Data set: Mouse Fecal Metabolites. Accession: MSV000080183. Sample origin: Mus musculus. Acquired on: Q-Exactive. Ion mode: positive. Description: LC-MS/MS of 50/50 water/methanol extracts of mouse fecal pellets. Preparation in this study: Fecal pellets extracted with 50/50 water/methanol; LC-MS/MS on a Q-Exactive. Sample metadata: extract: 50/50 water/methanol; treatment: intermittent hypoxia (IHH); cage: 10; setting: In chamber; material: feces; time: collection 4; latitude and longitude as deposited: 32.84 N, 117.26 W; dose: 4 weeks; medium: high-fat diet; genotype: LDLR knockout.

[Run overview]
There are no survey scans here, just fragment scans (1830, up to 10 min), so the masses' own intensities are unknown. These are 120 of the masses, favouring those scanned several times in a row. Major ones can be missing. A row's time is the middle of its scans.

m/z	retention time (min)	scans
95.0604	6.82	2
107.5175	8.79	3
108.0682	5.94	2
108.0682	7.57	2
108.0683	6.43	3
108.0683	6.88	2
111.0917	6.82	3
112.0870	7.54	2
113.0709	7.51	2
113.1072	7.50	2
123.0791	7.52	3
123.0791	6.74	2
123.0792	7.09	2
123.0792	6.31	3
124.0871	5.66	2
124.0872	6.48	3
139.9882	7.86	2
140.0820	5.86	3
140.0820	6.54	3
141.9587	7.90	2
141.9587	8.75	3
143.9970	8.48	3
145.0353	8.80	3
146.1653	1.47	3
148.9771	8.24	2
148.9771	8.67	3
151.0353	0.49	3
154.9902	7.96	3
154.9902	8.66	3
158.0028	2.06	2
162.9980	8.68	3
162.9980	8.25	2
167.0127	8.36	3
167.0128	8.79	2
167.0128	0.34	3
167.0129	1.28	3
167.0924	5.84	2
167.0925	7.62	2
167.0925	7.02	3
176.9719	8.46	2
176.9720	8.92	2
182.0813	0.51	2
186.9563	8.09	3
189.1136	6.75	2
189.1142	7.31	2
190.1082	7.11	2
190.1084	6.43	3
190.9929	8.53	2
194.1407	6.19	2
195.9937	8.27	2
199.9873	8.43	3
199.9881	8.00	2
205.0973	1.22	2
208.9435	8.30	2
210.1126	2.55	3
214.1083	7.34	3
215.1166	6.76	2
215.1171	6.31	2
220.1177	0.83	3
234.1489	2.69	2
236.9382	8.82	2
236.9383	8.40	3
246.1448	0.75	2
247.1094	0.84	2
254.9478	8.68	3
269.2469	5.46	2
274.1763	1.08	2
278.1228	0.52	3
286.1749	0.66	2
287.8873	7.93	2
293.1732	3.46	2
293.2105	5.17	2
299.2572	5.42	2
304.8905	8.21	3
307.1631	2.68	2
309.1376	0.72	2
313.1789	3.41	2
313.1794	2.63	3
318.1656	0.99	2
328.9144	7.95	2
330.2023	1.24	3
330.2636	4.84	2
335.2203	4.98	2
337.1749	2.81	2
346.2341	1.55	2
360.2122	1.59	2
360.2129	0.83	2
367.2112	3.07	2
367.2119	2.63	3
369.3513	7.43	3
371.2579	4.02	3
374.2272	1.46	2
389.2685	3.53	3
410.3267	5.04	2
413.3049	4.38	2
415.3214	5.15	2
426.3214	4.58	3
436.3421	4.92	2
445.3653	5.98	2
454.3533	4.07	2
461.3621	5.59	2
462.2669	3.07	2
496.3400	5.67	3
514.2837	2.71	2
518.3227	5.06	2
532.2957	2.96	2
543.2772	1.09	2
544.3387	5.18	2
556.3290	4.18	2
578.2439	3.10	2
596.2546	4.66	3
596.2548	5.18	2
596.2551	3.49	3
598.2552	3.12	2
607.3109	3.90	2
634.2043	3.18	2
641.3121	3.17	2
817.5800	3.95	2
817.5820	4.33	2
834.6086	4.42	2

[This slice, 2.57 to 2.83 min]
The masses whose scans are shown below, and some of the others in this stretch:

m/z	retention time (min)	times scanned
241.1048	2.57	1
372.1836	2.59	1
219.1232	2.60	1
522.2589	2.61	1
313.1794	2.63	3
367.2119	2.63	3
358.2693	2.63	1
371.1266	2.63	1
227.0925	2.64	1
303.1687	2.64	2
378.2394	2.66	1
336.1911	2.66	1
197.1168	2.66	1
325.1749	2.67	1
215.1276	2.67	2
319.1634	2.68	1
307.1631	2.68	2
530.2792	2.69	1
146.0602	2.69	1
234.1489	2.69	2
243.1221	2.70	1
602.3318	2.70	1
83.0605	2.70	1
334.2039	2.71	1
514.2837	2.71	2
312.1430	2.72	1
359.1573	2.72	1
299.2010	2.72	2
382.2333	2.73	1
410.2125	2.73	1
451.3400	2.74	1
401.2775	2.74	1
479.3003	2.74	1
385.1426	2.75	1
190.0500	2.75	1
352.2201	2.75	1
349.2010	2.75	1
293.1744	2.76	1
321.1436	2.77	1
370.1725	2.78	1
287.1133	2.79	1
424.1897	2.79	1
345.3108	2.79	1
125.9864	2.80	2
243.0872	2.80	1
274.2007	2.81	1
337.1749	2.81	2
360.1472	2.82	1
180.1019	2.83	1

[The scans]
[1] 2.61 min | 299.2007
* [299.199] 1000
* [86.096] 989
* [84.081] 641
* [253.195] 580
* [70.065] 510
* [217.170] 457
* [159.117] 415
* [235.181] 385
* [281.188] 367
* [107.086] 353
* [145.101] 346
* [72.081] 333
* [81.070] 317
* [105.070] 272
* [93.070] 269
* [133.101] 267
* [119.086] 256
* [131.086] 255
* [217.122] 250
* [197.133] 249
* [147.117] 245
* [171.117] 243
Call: Mass differences fit CH2O2 to 253.195. By mass alone: 171.117 C13H15+, 159.117 C12H15+, 147.117 C11H15+, 145.101 C11H13+, 133.101 C10H13+, 131.086 C10H11+, 119.086 C9H11+, 107.086 C8H11+, 105.070 C8H9+, 93.070 C7H9+, 86.096 C5H12N+, 84.081 C5H10N+, 81.070 C6H9+, 72.081 C4H10N+, 70.065 C4H8N+. Commonly read as 86.096 (leucine or isoleucine immonium), 84.081 (lysine or pipecolate immonium), 70.065 (proline immonium), though other structures fit.

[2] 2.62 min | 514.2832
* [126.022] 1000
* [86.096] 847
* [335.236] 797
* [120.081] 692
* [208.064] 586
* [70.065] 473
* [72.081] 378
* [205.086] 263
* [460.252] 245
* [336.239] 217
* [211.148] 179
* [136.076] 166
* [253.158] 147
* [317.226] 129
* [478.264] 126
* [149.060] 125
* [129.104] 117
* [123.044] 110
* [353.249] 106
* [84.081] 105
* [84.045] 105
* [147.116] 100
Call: [M+H]+ of C26H43NO7S; a weak lead is CC(CCC(=O)NCCS(=O)(=O)O)C1CCC2C3C(O)CC4CC(O)CCC4(C)C3CC(=O)C12C or something close to it. A better scan would help confirm this. (p = 0.63).
Peak formulas, by exact mass:
  70.065: C4H8N+
  72.081: C4H10N+
  84.045: C4H6NO+
  84.081: C5H10N+
  86.096: C5H12N+
  120.081: C8H10N+
  123.044: C7H7O2+
  126.022: C2H8NO3S+
  136.076: C8H10NO+
  149.060: C9H9O2+
  205.086: C12H13O3+
  208.064: C7H14NO4S+
  211.148: C16H19+
  253.158: C18H21O+
  317.226: C24H29+
  335.236: C24H31O+
  460.252: C26H38NO4S+
  478.264: C26H40NO5S+
Possible structures for C26H43NO7S [M+H]+ (probability):
  0.40 CC(CCC(=O)NCCS(=O)(=O)O)C1CCC2C3C(O)CC4CC(O)CCC4(C)C3CC(=O)C12C
  0.03 CC(CCC(=O)NCCS(=O)(=O)O)C1CC(O)C2C3CCC4CC(O)CCC4(C)C3CC(=O)C12C (in silico)
  0.57 none of these

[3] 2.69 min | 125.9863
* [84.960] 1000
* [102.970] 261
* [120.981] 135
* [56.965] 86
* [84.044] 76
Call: Reads as calcium adduct ion (CaC3H4NO2+). (p = 0.65)

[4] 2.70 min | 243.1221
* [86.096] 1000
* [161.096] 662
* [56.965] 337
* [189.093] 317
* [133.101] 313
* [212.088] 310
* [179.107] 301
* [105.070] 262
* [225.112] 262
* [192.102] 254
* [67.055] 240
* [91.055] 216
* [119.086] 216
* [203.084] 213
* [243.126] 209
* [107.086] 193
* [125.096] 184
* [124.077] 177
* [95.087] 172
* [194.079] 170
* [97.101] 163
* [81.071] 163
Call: Mass differences fit H2O to 225.112, CH2O2 + H2O to 179.107. By mass alone: 133.101 C10H13+, 119.086 C9H11+, 107.086 C8H11+, 105.070 C8H9+, 97.101 C7H13+, 95.087 C7H11+, 91.055 C7H7+, 86.096 C5H12N+, 81.071 C6H9+, 67.055 C5H7+. Commonly read as 91.055 (benzyl or tropylium), 86.096 (leucine or isoleucine immonium), though other structures fit.

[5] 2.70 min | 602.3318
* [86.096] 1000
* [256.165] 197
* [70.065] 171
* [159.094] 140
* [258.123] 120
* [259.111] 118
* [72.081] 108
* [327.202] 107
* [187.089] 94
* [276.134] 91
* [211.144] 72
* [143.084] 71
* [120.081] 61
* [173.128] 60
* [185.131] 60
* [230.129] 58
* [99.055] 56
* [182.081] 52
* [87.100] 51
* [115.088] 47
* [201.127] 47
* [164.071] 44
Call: Likely formula C29H43N7O7 ([M+H]+, ion C29H44N7O7+). (p = 0.80).
Peak formulas, by exact mass:
  70.065: C4H8N+
  72.081: C4H10N+
  86.096: C5H12N+
  99.055: C4H7N2O+
  120.081: C8H10N+
  164.071: C9H10NO2+
  173.128: C8H17N2O2+
  182.081: C9H12NO3+
  185.131: C14H17+
  201.127: C14H17O+
  211.144: C11H19N2O2+
  230.129: C13H16N3O+
  256.165: C12H22N3O3+
  258.123: C14H16N3O2+
  259.111: C19H15O+
  276.134: C14H18N3O3+
  327.202: C15H27N4O4+
Possible structures for C29H43N7O7 [M+H]+ (probability):
  0.17 CC(C)CC(NC(=O)C(C)NC(=O)C(C)N)C(=O)NC(C)C(=O)NC(Cc1c[nH]c2ccccc12)C(=O)NC(C)C(=O)O (in silico)
  0.83 none of these

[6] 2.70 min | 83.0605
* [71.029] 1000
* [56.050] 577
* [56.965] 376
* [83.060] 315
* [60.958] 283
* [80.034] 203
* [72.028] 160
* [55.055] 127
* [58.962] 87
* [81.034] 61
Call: Composition C4H7N2+; not identified further. A better scan would help confirm this. Much of the strong signal is not assigned to this ion.

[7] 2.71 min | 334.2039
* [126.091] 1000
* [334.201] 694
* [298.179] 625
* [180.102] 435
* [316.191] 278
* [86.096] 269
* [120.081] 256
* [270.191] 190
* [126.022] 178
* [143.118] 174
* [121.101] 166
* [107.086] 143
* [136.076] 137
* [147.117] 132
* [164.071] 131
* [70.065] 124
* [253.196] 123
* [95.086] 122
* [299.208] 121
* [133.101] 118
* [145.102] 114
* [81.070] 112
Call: By mass alone: 147.117 C11H15+, 145.102 C11H13+, 133.101 C10H13+, 121.101 C9H13+, 120.081 C8H10N+, 107.086 C8H11+, 95.086 C7H11+, 86.096 C5H12N+, 81.070 C6H9+, 70.065 C4H8N+. Commonly read as 120.081 (phenylalanine immonium), 86.096 (leucine or isoleucine immonium), though other structures fit.

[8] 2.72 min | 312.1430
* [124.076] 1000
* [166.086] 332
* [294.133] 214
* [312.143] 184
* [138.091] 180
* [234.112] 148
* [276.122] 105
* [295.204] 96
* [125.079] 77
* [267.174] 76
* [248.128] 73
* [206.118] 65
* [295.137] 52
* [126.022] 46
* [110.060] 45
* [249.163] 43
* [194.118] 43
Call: Likely formula C15H21NO6 ([M+H]+, ion C15H22NO6+). (p = 0.72).
Peak formulas, by exact mass:
  110.060: C6H8NO+
  124.076: C7H10NO+
  138.091: C8H12NO+
  166.086: C9H12NO2+
  194.118: C11H16NO2+
  206.118: C12H16NO2+
  234.112: C13H16NO3+
  248.128: C14H18NO3+
  276.122: C15H18NO4+
  294.133: C15H20NO5+
  312.143: C15H22NO6+ (precursor)
Possible structures for C15H21NO6 [M+H]+ (probability):
  0.14 Domoic acid, CC(=CC=CC(C)C(=O)O)C1CNC(C(=O)O)C1CC(=O)O
  0.86 none of these

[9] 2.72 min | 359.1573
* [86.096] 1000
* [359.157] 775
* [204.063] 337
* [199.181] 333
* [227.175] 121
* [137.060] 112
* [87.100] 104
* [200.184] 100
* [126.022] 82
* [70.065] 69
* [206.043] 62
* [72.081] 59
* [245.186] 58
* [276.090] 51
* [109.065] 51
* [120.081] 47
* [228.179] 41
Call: Likely formula C17H24N2O5 ([M+Na]+, ion C17H24N2NaO5+). (p = 0.76).
Peak formulas, by exact mass:
  70.065: C4H8N+
  72.081: C4H10N+
  86.096: C5H12N+
  109.065: C7H9O+
  120.081: C8H10N+
  137.060: C8H9O2+
  204.063: C9H11NNaO3+
  206.043: C8H9NNaO4+
  359.157: C17H24N2NaO5+ (precursor)

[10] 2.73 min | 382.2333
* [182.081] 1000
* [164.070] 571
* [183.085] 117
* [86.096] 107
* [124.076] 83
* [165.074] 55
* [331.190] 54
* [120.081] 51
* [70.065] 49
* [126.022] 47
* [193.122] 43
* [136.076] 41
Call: Candidate ion formulas, none certain: C19H32N3O5+, score 0.24. By mass alone: 120.081 C8H10N+, 86.096 C5H12N+.

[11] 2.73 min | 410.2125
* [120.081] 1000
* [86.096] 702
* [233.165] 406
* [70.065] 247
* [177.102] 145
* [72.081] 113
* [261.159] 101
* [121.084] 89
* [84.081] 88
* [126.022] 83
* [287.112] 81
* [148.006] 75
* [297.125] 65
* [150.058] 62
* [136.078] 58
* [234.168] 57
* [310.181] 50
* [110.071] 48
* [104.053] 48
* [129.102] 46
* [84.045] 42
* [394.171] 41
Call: Likely formula C20H31N3O4S ([M+H]+, ion C20H32N3O4S+). (p = 0.96).
Peak formulas, by exact mass:
  70.065: C4H8N+
  72.081: C4H10N+
  84.045: C4H6NO+
  84.081: C5H10N+
  86.096: C5H12N+
  104.053: C4H10NS+
  110.071: C5H8N3+
  120.081: C8H10N+
  126.022: C2H8NO3S+
  129.102: C6H13N2O+
  148.006: C4H6NO3S+
  150.058: C5H12NO2S+
  177.102: C10H13N2O+
  233.165: C14H21N2O+
  261.159: C15H21N2O2+
  287.112: C17H19O2S+
  297.125: C14H21N2O3S+
Possible structures for C20H31N3O4S [M+H]+ (probability):
  0.06 Leu-Phe-Met, CSCCC(NC(=O)C(Cc1ccccc1)NC(=O)C(N)CC(C)C)C(=O)O
  0.06 Ile-Phe-Met, CCC(C)C(N)C(=O)NC(Cc1ccccc1)C(=O)NC(CCSC)C(=O)O
  0.88 none of these

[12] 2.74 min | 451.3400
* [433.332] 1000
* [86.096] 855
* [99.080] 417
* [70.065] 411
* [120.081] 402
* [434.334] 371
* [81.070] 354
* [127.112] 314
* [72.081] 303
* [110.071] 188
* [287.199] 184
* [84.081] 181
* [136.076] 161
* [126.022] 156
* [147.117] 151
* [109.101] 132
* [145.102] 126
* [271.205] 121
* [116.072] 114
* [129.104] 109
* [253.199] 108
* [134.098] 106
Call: Candidate ion formulas, none certain: C28H43N4O+, score 0.30. Mass differences fit H2O to 433.332. By mass alone: 147.117 C11H15+, 145.102 C11H13+, 120.081 C8H10N+, 109.101 C8H13+, 86.096 C5H12N+, 84.081 C5H10N+, 81.070 C6H9+, 72.081 C4H10N+, 70.065 C4H8N+. Commonly read as 120.081 (phenylalanine immonium), 86.096 (leucine or isoleucine immonium), 84.081 (lysine or pipecolate immonium), though other structures fit.

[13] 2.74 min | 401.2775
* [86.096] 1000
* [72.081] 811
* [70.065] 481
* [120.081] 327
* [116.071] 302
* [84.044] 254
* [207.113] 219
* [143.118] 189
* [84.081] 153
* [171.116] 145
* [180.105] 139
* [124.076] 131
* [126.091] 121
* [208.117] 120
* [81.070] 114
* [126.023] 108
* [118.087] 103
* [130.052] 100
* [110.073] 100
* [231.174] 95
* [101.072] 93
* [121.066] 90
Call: Likely formula C19H36N4O5 ([M+H]+, ion C19H37N4O5+). A better scan would help confirm this. (p = 0.78).
Peak formulas, by exact mass:
  70.065: C4H8N+
  72.081: C4H10N+
  81.070: C6H9+
  84.044: C4H6NO+
  84.081: C5H10N+
  86.096: C5H12N+
  101.072: C4H9N2O+
  116.071: C5H10NO2+
  120.081: C8H10N+
  124.076: C7H10NO+
  126.091: C7H12NO+
  130.052: C8H6N2+•
  143.118: C7H15N2O+
  171.116: C13H15+
  207.113: C11H15N2O2+
  231.174: C16H23O+

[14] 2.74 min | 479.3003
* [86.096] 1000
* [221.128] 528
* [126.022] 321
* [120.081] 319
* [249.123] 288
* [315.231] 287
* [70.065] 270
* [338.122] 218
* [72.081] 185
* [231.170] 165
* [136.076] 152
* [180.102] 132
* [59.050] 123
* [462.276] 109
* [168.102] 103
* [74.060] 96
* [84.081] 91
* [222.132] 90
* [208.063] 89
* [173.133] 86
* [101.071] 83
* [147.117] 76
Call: Ion formula probably C23H39N6O5+. This spectrum alone may not be enough to confirm it. (p = 0.55).
Peak formulas, by exact mass:
  59.050: C3H7O+
  70.065: C4H8N+
  72.081: C4H10N+
  74.060: C3H8NO+
  84.081: C5H10N+
  86.096: C5H12N+
  101.071: C4H9N2O+
  120.081: C8H10N+
  136.076: C8H10NO+
  147.117: C11H15+
  168.102: C9H14NO2+
  173.133: C13H17+
  180.102: C10H14NO2+
  221.128: C12H17N2O2+
  231.170: C11H23N2O3+
  249.123: C13H17N2O3+

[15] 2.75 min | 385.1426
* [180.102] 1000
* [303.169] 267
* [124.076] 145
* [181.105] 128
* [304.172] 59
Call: Candidate ion formulas, none certain: C17H25N2O6S+, score 0.27.

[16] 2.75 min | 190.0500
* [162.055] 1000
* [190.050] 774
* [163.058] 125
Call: [M+H]+ of C10H7NO3, probably Kynurenic acid, O=C(O)c1cc(=O)c2ccccc2[nH]1. (p = 0.79). Class: Quinolines and derivatives.
Peak formulas, by exact mass:
  162.055: C9H8NO2+
  190.050: C10H8NO3+ (precursor)
Possible structures for C10H7NO3 [M+H]+ (probability):
  0.79 Kynurenic acid, O=C(O)c1cc(=O)c2ccccc2[nH]1
  0.05 8-hydroxy-2-quinolinecarboxylic acid, O=C(O)c1ccc2cccc(O)c2n1
  0.16 none of these

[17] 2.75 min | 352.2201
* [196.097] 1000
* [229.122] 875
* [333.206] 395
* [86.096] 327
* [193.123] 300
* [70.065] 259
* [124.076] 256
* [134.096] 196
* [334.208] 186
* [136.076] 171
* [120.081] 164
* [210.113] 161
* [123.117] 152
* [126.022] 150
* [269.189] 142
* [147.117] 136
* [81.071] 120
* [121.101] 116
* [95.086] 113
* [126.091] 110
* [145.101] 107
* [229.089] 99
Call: By mass alone: 147.117 C11H15+, 145.101 C11H13+, 134.096 C9H12N+, 123.117 C9H15+, 121.101 C9H13+, 120.081 C8H10N+, 95.086 C7H11+, 86.096 C5H12N+, 81.071 C6H9+, 70.065 C4H8N+. Commonly read as 120.081 (phenylalanine immonium), 86.096 (leucine or isoleucine immonium), 70.065 (proline immonium), though other structures fit.

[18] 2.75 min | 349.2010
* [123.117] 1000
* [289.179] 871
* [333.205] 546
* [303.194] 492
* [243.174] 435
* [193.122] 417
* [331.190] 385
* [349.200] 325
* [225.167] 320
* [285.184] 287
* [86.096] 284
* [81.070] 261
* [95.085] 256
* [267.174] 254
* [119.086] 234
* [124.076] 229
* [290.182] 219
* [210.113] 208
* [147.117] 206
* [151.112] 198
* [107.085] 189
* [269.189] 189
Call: Mass differences fit H2O to 331.190, CH2O2 to 303.194, C2H4O2 to 289.179. By mass alone: 147.117 C11H15+, 123.117 C9H15+, 119.086 C9H11+, 107.085 C8H11+, 95.085 C7H11+, 86.096 C5H12N+, 81.070 C6H9+. Commonly read as 86.096 (leucine or isoleucine immonium), though other structures fit.

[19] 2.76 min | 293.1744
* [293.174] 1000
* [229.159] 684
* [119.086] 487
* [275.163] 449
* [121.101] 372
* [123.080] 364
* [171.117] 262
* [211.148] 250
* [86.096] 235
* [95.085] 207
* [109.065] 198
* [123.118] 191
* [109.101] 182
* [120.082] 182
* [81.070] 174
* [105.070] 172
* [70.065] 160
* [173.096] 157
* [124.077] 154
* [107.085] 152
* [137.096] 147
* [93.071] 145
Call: Mass differences fit H2O to 275.163, CH2O2 + H2O to 229.159. By mass alone: 171.117 C13H15+, 121.101 C9H13+, 119.086 C9H11+, 109.101 C8H13+, 107.085 C8H11+, 105.070 C8H9+, 95.085 C7H11+, 93.071 C7H9+, 86.096 C5H12N+, 81.070 C6H9+, 70.065 C4H8N+. Commonly read as 86.096 (leucine or isoleucine immonium), 70.065 (proline immonium), though other structures fit.

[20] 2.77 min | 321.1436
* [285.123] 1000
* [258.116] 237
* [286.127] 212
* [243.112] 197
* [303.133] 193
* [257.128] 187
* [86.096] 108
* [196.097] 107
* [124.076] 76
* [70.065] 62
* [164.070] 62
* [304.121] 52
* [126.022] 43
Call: Likely formula C16H20N2O5 ([M+H]+, ion C16H21N2O5+). (p = 0.87).
Peak formulas, by exact mass:
  70.065: C4H8N+
  86.096: C5H12N+
  124.076: C7H10NO+
  164.070: C9H10NO2+
  196.097: C10H14NO3+
  243.112: C14H15N2O2+
  257.128: C15H17N2O2+
  285.123: C16H17N2O3+
  303.133: C16H19N2O4+

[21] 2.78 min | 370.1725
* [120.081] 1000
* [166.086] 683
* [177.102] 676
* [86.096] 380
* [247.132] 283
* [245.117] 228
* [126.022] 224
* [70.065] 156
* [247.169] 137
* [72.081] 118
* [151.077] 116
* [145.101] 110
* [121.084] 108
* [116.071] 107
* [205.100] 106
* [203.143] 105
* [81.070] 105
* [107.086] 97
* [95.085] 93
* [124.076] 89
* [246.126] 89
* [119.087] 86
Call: [M+H]+ of C20H23N3O4; a weak lead is Gly-Phe-Phe, NCC(=O)NC(Cc1ccccc1)C(=O)NC(Cc1ccccc1)C(=O)O or something close to it. (p = 0.62). Class: Carboxylic acids and derivatives.
Peak formulas, by exact mass:
  70.065: C4H8N+
  72.081: C4H10N+
  81.070: C6H9+
  86.096: C5H12N+
  95.085: C7H11+
  107.086: C8H11+
  116.071: C5H10NO2+
  120.081: C8H10N+
  124.076: C7H10NO+
  145.101: C11H13+
  166.086: C9H12NO2+
  177.102: C10H13N2O+
  203.143: C14H19O+
  205.100: C16H13+
  245.117: C15H17O3+
  247.132: C15H19O3+

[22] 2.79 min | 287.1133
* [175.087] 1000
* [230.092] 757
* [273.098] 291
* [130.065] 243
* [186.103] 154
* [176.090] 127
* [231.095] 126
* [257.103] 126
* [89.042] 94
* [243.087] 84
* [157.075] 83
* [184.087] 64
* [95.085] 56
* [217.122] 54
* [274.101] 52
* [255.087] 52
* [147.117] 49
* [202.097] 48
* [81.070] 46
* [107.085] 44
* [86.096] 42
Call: Ion formula probably C14H15N4O3+. (p = 0.88).
Peak formulas, by exact mass:
  81.070: C6H9+
  95.085: C7H11+
  107.085: C8H11+
  130.065: C9H8N+
  147.117: C11H15+
  157.075: C10H9N2+
  175.087: C10H11N2O+
  184.087: C11H10N3+
  186.103: C11H12N3+
  202.097: C11H12N3O+
  230.092: C12H12N3O2+
  243.087: C12H11N4O2+
  255.087: C13H11N4O2+
  257.103: C13H13N4O2+
  273.098: C13H13N4O3+

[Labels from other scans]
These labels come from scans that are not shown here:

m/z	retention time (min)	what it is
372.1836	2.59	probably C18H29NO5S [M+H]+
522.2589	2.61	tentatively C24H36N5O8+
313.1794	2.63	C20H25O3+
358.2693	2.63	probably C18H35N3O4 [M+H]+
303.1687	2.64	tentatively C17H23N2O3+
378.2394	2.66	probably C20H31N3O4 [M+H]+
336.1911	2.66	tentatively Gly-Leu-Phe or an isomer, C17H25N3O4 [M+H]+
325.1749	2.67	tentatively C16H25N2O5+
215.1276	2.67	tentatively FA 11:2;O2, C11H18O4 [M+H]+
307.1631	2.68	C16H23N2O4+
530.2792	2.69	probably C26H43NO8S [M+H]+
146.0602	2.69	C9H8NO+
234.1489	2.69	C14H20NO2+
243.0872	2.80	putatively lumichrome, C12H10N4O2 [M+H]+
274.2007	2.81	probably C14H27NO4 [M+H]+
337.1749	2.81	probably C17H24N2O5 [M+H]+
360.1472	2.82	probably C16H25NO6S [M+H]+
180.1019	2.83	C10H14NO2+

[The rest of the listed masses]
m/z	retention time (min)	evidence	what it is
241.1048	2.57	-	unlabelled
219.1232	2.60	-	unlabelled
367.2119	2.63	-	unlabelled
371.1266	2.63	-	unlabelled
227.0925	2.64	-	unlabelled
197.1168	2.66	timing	probably [M+H-H2O]+ of the molecule that gives 215.1276 (tentatively FA 11:2;O2)
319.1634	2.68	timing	probably [M+H-NH3]+ of the molecule that gives 336.1911 (tentatively Gly-Leu-Phe or an isomer)
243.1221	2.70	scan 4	unlabelled
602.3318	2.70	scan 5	probably C29H43N7O7 [M+H]+
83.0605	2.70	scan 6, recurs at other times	probably C4H7N2+ (the spectrum may be mixed) (perhaps background, or a peak's tail)
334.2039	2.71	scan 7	unlabelled
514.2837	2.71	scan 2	tentatively CC(CCC(=O)NCCS(=O)(=O)O)C1CCC2C3C(O)CC4CC(O)CCC4(C)C3CC(=O)C12C or an isomer, C26H43NO7S [M+H]+
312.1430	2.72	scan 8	probably C15H21NO6 [M+H]+
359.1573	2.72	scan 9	probably C17H24N2O5 [M+Na]+
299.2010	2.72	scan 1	unlabelled
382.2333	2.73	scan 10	unlabelled
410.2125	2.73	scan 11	probably C20H31N3O4S [M+H]+
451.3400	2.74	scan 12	unlabelled
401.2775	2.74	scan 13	probably C19H36N4O5 [M+H]+
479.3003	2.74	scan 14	tentatively C23H39N6O5+
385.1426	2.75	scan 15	unlabelled
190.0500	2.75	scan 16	likely Kynurenic acid, C10H7NO3 [M+H]+
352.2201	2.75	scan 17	unlabelled
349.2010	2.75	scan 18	unlabelled
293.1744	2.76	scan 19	unlabelled
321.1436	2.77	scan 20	probably C16H20N2O5 [M+H]+
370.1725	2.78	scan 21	tentatively Gly-Phe-Phe or an isomer, C20H23N3O4 [M+H]+
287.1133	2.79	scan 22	tentatively C14H15N4O3+
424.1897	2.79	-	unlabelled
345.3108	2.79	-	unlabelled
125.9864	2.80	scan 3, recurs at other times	probably a calcium adduct ion (perhaps background, or a peak's tail)

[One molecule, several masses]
- At 2.66 min, 2 masses probably come from one molecule, tentatively Gly-Leu-Phe or an isomer (C17H25N3O4): 336.1911 [M+H]+ and 319.1634 [M+H-NH3]+.
- At 2.67 min, 2 masses probably come from one molecule, tentatively FA 11:2;O2 (C11H18O4): 215.1276 [M+H]+ and 197.1168 [M+H-H2O]+.